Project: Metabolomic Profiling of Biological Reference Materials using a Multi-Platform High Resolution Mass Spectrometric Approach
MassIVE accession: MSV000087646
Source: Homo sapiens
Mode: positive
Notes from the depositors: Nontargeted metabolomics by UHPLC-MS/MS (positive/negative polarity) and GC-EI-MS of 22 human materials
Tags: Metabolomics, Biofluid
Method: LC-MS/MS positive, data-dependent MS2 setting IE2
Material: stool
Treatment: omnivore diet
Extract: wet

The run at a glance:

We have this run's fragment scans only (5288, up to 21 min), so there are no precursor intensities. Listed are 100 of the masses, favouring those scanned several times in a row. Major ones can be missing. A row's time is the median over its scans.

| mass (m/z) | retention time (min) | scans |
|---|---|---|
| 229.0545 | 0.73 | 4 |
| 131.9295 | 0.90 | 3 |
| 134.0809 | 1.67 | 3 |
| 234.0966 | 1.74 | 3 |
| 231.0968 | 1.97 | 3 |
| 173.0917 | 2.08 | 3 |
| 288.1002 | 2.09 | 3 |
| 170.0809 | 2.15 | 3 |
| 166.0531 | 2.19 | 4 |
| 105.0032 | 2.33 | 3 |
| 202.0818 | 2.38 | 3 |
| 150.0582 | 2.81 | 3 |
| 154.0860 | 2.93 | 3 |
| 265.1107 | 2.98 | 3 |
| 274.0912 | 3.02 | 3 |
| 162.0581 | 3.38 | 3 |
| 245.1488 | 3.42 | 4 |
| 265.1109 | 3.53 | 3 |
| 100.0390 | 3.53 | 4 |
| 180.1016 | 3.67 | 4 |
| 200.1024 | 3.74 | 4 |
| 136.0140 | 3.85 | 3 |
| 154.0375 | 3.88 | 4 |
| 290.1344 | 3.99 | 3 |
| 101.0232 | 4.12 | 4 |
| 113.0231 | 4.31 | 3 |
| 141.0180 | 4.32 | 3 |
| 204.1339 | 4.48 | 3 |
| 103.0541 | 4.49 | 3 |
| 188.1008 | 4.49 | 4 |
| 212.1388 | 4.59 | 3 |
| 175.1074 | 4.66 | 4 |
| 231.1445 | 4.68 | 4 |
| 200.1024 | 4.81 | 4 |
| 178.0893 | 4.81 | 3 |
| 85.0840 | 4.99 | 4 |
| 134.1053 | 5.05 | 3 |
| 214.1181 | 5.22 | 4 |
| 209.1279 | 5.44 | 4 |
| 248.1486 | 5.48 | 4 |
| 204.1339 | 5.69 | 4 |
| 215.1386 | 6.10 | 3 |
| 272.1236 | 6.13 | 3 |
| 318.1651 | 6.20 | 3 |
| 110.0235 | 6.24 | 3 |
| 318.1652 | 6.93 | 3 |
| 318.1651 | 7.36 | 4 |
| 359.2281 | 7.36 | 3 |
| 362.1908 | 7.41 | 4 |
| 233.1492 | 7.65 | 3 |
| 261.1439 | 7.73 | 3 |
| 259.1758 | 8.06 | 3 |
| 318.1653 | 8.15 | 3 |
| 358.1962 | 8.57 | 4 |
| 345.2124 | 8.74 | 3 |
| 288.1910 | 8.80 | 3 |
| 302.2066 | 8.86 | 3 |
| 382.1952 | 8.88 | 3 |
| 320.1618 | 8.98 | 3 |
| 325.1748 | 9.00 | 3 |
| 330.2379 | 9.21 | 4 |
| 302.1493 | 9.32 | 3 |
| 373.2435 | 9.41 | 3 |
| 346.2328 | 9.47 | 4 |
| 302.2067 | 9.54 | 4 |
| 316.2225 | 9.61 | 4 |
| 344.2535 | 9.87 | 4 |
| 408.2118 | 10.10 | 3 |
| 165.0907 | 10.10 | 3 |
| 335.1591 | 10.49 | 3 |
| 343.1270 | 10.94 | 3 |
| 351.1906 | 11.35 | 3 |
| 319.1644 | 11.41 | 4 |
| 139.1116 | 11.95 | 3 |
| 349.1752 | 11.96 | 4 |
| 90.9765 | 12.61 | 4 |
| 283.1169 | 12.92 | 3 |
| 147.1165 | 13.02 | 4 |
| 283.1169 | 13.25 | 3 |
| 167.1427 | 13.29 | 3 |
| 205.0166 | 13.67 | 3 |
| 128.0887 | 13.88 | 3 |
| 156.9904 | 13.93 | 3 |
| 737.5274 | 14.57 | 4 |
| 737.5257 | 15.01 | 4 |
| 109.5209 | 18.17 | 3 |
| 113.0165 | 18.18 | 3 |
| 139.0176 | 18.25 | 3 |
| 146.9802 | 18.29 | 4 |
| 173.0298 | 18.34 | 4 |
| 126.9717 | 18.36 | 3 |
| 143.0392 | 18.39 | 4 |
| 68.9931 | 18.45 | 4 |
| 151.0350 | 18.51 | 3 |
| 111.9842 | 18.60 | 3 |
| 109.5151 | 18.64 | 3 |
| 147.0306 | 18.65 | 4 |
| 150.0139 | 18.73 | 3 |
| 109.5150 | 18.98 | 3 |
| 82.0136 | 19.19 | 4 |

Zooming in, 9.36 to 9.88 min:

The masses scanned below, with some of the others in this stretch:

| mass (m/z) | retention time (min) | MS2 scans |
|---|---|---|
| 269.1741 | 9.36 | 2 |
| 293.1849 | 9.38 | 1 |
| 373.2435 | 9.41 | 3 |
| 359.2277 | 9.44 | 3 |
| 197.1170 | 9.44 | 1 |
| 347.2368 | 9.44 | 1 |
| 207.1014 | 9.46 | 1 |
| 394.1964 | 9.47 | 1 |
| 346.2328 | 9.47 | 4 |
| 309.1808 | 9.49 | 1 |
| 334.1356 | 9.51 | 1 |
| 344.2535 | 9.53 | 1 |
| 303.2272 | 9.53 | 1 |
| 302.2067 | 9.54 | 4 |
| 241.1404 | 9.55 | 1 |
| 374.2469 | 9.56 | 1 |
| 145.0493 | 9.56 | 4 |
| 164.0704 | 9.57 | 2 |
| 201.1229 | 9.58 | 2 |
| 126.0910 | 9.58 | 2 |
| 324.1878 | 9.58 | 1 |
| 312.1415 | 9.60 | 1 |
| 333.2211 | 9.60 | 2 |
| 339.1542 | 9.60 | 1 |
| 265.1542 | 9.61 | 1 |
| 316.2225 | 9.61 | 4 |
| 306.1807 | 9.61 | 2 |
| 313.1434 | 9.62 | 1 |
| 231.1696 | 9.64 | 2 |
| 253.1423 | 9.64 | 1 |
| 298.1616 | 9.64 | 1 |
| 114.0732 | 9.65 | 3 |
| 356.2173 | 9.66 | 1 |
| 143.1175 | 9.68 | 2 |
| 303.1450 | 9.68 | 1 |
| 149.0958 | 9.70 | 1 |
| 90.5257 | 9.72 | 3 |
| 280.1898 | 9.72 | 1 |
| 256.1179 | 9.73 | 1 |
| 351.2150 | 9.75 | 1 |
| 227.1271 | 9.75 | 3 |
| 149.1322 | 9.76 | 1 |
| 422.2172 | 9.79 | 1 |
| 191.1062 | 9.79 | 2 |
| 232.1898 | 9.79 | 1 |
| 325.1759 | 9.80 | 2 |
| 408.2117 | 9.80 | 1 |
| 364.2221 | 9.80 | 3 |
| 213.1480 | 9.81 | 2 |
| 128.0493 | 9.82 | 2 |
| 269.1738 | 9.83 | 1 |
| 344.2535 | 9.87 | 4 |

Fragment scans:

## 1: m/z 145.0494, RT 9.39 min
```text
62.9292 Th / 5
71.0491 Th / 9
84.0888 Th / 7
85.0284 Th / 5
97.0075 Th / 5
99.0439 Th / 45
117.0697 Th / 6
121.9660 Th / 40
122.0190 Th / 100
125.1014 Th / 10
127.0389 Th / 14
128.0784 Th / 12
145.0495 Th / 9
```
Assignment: Ion formula C6H9O4+; adduct and structure open. Much of the strong signal is not assigned to this ion.

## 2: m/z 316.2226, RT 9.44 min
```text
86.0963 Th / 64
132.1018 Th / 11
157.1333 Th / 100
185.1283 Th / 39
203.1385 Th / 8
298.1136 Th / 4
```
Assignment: Likely formula C15H29N3O4 ([M+H]+, ion C15H30N3O4+). (p = 0.99).
Chance of each structure for C15H29N3O4 [M+H]+: 0.08 Ala-Ile-Ile, CCC(C)C(NC(=O)C(NC(=O)C(C)N)C(C)CC)C(=O)O; 0.06 Ala-Ile-Leu, CCC(C)C(NC(=O)C(C)N)C(=O)NC(CC(C)C)C(=O)O; 0.05 Ala-Leu-Ile, CCC(C)C(NC(=O)C(CC(C)C)NC(=O)C(C)N)C(=O)O; 0.03 Ala-Leu-Leu, CC(C)CC(NC(=O)C(CC(C)C)NC(=O)C(C)N)C(=O)O; 0.78 something else
Peaks: 86.0963: C5H12N+; 132.1018: C6H14NO2+ (C9H16N2O2 lost); 157.1333: C8H17N2O+ (C7H13NO3 lost); 185.1283: C9H17N2O2+ (C6H13NO2 lost); 203.1385: C9H19N2O3+ (C6H11NO lost)

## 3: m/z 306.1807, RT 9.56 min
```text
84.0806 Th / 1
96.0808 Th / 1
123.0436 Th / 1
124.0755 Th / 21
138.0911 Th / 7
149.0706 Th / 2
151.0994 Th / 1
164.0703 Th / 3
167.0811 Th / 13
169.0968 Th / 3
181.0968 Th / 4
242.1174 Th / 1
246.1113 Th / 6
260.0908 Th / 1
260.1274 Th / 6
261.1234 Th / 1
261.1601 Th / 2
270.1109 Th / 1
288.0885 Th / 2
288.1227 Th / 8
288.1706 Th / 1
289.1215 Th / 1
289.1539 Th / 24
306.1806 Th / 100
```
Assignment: Ion formula C16H24N3O3+; adduct and structure open. (p = 0.98).
Peaks: 84.0806: C5H10N+; 96.0808: C6H10N+; 123.0436: C7H7O2+ (C9H17N3O lost); 124.0755: C7H10NO+ (C9H14N2O2 lost); 138.0911: C8H12NO+ (C8H12N2O2 lost); 149.0706: C8H9N2O+ (C8H15NO2 lost); 164.0703: C9H10NO2+ (C7H14N2O lost); 167.0811: C8H11N2O2+ (C8H13NO lost); 169.0968: C8H13N2O2+ (C8H11NO lost); 181.0968: C9H13N2O2+ (C7H11NO lost); 242.1174: C15H16NO2+; 246.1113: C14H16NO3+ (C2H8N2 lost); 260.1274: C15H18NO3+ (CH6N2 lost); 261.1234: C14H17N2O3+ (C2H7N lost); 261.1601: C15H21N2O2+ (CH3NO lost); 288.1706: C16H22N3O2+ (H2O lost); 289.1539: C16H21N2O3+ (NH3 lost); 306.1806: C16H24N3O3+ precursor

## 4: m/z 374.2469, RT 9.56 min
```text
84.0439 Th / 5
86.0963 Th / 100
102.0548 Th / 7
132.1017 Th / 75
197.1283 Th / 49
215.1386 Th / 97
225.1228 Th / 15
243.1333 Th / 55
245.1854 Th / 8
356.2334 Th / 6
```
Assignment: [M+H]+ of C17H32N4O5; a weak lead is Gln-Leu-Ile, CCC(C)C(NC(=O)C(CC(C)C)NC(=O)C(N)CCC(N)=O)C(=O)O or something close to it. The selected precursor is its M+1 isotope peak. (p = 0.51)

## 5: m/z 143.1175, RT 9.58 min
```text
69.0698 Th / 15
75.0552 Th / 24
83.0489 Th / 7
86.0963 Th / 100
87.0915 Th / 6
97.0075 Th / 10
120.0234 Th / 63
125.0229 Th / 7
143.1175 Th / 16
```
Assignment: Best ion formula, uncertain: C7H15N2O+. (p = 0.78). Likely class: Carboxylic acids and derivatives. Possibly formed in the source.
Peaks: 69.0698: C5H9+ (C2H6N2O lost); 75.0552: C2H7N2O+ (C5H8 lost); 83.0489: C5H7O+ (C2H8N2 lost); 86.0963: C5H12N+ (C2H3NO lost); 87.0915: C4H11N2+ (C3H4O lost); 143.1175: C7H15N2O+ precursor

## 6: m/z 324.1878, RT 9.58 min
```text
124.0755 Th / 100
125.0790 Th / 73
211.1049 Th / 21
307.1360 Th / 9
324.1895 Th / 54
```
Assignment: Likely formula C14H27N3O4 ([M+Na]+, ion C14H27N3NaO4+). Another ion of the same compound would help confirm this. (p = 0.90).
Peaks: 124.0755: C7H10NO+; 211.1049: C8H16N2NaO3+ (C6H11NO lost); 324.1895: C14H27N3NaO4+ precursor

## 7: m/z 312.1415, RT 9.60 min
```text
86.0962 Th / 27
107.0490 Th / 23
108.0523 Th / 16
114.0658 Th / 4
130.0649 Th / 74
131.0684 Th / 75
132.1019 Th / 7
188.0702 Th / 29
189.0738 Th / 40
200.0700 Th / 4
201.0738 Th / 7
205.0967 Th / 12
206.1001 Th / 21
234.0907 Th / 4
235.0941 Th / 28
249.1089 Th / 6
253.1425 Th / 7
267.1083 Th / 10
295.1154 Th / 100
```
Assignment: Best ion formula, uncertain: C18H19N2O3+. The selected precursor is its M+1 isotope peak.

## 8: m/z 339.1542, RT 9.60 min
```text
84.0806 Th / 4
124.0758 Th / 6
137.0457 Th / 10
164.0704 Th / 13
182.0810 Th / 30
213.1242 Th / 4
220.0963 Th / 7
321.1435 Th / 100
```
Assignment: Ion formula C16H23N2O6+; adduct and structure open. (p = 0.93).
Peaks: 84.0806: C5H10N+; 124.0758: C7H10NO+; 164.0704: C9H10NO2+ (C7H13NO4 lost); 182.0810: C9H12NO3+ (C7H11NO3 lost); 220.0963: C12H14NO3+ (C4H9NO3 lost); 321.1435: C16H21N2O5+ (H2O lost)

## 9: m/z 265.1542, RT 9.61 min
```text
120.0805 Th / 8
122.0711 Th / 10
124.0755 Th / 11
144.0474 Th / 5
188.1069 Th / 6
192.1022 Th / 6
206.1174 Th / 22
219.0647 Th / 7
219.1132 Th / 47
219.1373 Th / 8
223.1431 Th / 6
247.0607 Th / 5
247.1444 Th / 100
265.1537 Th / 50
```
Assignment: Ion formula C14H21N2O3+; adduct and structure open. (p = 0.96).
Peaks: 120.0805: C8H10N+ (C6H11NO3 lost); 124.0755: C7H10NO+ (C7H11NO2 lost); 188.1069: C12H14NO+ (C2H7NO2 lost); 192.1022: C11H14NO2+ (C3H7NO lost); 206.1174: C12H16NO2+ (C2H5NO lost); 219.1132: C12H15N2O2+ (C2H6O lost); 223.1431: C12H19N2O2+ (C2H2O lost); 247.1444: C14H19N2O2+ (H2O lost); 265.1537: C14H21N2O3+ precursor

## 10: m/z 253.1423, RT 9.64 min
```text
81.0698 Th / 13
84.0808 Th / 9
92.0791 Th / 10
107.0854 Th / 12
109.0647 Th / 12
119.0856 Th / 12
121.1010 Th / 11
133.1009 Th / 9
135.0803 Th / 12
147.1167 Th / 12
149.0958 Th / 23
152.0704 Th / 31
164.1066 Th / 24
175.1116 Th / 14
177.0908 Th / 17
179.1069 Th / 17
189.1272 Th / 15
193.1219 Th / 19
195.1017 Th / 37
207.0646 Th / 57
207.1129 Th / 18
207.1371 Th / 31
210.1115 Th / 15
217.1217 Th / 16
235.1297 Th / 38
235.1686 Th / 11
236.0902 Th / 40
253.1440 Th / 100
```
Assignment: Neutral losses: 2 H2O to 217.1217, CH2O2 to 207.1371, C2H4O2 to 193.1219, CH2O2 + H2O to 189.1272. Low-mass fragments fit 149.0958 C10H13O+, 147.1167 C11H15+, 135.0803 C9H11O+, 133.1009 C10H13+, 121.1010 C9H13+, 119.0856 C9H11+, 109.0647 C7H9O+, 107.0854 C8H11+, 84.0808 C5H10N+, 81.0698 C6H9+. No formula scored well. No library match.

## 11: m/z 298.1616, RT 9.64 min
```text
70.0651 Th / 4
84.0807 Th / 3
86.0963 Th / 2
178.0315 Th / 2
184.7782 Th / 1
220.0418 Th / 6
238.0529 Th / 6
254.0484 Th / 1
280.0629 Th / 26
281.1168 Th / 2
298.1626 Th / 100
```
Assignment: Ion formula C13H25NNaO5+; adduct and structure open. Another ion of the same compound would help confirm this.

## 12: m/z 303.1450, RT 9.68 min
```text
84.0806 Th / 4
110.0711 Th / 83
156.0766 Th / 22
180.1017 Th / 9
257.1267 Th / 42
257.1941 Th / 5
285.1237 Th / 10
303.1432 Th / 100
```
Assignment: Low-mass fragments fit 156.0766 C6H10N3O2+, 110.0711 C5H8N3+. No formula scored well. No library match.

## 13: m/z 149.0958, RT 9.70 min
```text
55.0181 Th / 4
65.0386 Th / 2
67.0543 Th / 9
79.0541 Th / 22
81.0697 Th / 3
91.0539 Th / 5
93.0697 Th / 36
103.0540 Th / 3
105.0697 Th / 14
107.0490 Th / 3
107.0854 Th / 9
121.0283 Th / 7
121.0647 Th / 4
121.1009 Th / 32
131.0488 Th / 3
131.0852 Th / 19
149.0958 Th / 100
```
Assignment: Ion formula C10H13O+; adduct and structure open. (p = 1.00).
Peaks: 55.0181: C3H3O+ (C7H10 lost); 65.0386: C5H5+ (C5H8O lost); 67.0543: C5H7+ (C5H6O lost); 79.0541: C6H7+ (C4H6O lost); 81.0697: C6H9+ (C4H4O lost); 91.0539: C7H7+ (C3H6O lost); 93.0697: C7H9+ (C3H4O lost); 103.0540: C8H7+ (C2H6O lost); 105.0697: C8H9+ (C2H4O lost); 107.0490: C7H7O+ (C3H6 lost); 107.0854: C8H11+ (C2H2O lost); 121.0647: C8H9O+ (C2H4 lost); 121.1009: C9H13+ (CO lost); 131.0852: C10H11+ (H2O lost); 149.0958: C10H13O+ precursor

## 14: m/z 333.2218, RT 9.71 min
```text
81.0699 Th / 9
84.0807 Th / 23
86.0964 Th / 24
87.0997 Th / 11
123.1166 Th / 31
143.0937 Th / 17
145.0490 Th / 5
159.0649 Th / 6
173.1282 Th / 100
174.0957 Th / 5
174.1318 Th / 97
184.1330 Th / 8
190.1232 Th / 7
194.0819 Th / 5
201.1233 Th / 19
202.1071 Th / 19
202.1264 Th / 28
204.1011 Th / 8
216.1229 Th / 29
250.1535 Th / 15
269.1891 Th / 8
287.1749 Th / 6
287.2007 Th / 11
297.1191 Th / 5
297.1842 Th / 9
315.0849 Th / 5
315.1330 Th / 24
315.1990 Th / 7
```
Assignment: Low-mass fragments fit 173.1282 C8H17N2O2+, 123.1166 C9H15+, 86.0964 C5H12N+, 84.0807 C5H10N+, 81.0699 C6H9+. No formula scored well. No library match.

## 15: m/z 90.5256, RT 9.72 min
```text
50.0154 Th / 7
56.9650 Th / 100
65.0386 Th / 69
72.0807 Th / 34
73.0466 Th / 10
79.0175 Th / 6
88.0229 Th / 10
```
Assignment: No formula scored well. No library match.

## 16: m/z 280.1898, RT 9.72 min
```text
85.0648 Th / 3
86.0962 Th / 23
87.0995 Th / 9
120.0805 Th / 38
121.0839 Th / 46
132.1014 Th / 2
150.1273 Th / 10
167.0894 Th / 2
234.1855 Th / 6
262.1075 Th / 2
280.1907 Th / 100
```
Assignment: Ion formula C16H26NO3+; adduct and structure open. (p = 0.98). Likely class: Carboxylic acids and derivatives.
Peaks: 85.0648: C5H9O+ (C11H17NO2 lost); 86.0962: C5H12N+ (C11H14O3 lost); 120.0805: C8H10N+ (C8H16O3 lost); 132.1014: C6H14NO2+ (C10H12O lost); 150.1273: C10H16N+ (C6H10O3 lost); 234.1855: C15H24NO+ (CH2O2 lost); 280.1907: C16H26NO3+ precursor

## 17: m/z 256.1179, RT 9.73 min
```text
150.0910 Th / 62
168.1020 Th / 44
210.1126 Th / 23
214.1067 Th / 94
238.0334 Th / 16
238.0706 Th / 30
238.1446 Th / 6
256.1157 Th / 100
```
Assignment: Neutral losses: C2H2O to 214.1067, CH2O2 to 210.1126. Candidate ion formulas, none certain: C12H18NO5+ 0.85. Top candidate: [M+H]+ of C12H17NO5. Under C12H18NO5+: assigned product ions: 214.1067 C10H16NO4+, 210.1126 C11H16NO3+, 168.1020 C9H14NO2+, 150.0910 C9H12NO+. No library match.

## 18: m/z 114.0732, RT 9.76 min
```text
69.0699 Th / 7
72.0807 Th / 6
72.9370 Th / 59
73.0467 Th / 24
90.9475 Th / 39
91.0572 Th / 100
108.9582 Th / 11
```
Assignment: No formula scored well. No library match.

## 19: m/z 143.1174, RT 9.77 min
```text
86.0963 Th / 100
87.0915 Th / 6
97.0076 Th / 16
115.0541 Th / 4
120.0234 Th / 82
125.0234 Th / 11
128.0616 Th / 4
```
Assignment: Best ion formula, uncertain: C7H15N2O+. Possibly formed in the source.

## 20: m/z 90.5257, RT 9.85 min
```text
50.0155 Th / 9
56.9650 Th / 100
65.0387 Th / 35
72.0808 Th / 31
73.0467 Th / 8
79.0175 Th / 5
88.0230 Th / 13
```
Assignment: No formula scored well. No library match.

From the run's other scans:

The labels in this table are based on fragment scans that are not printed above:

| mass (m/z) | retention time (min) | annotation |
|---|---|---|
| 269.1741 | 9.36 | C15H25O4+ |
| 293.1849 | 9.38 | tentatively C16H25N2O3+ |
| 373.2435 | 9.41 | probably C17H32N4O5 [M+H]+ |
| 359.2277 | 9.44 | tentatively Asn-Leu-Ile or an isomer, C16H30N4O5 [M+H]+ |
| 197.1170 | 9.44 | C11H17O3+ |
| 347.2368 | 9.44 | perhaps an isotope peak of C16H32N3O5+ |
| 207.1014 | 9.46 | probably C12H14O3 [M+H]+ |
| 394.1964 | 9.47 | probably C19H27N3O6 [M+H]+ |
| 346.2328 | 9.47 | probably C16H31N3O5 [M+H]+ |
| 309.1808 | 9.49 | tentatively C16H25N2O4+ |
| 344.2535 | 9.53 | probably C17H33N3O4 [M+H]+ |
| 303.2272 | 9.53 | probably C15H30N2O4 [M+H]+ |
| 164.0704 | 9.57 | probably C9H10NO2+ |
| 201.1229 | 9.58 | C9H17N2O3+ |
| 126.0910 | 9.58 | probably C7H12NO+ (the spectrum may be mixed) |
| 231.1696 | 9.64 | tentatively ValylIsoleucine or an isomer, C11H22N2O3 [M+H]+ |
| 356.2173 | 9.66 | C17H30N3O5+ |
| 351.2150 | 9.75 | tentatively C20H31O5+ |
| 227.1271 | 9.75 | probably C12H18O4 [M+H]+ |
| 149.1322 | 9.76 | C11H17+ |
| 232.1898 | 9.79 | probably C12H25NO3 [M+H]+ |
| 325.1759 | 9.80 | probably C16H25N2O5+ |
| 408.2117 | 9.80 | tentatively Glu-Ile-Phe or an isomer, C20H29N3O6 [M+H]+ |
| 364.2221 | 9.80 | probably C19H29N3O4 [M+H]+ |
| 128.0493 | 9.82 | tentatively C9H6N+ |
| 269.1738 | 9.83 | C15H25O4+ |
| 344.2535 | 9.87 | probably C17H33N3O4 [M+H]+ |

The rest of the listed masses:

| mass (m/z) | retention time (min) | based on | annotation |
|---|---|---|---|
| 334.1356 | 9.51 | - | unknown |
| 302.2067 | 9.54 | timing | probably [M+H]+ of the molecule that gives 324.1878 (C14H27N3O4) |
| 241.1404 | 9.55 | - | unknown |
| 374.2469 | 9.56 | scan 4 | perhaps an isotope peak of C17H33N4O5+ |
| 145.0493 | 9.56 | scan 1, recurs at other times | probably C6H9O4+ (the spectrum may be mixed) (perhaps background, or a peak's tail) |
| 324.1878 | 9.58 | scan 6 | probably C14H27N3O4 [M+Na]+ |
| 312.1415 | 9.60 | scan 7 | perhaps an isotope peak of C18H19N2O3+ |
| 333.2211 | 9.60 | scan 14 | unknown |
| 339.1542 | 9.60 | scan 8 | C16H23N2O6+ |
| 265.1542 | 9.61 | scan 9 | C14H21N2O3+ |
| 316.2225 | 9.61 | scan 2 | probably C15H29N3O4 [M+H]+ |
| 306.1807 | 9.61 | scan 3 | C16H24N3O3+ |
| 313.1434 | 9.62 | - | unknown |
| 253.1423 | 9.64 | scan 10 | unknown |
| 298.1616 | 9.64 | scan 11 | probably C13H25NNaO5+ |
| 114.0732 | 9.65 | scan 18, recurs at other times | unknown (perhaps background, or a peak's tail) |
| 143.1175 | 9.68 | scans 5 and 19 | tentatively C7H15N2O+ |
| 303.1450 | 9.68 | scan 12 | unknown |
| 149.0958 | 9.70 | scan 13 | C10H13O+ |
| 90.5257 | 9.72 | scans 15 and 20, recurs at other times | unknown (perhaps background, or a peak's tail) |
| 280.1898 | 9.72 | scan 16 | C16H26NO3+ |
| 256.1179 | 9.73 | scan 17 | unknown |
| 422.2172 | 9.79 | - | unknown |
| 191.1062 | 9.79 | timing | probably [M+H-2H2O]+ of the molecule that gives 227.1271 (C12H18O4) |
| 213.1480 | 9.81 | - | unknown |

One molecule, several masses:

- At 9.58 min, 2 masses probably come from one molecule, C14H27N3O4: 324.1878 [M+Na]+ and 302.2067 [M+H]+.
- At 9.75 min, 2 masses probably come from one molecule, C12H18O4: 227.1271 [M+H]+ and 191.1062 [M+H-2H2O]+.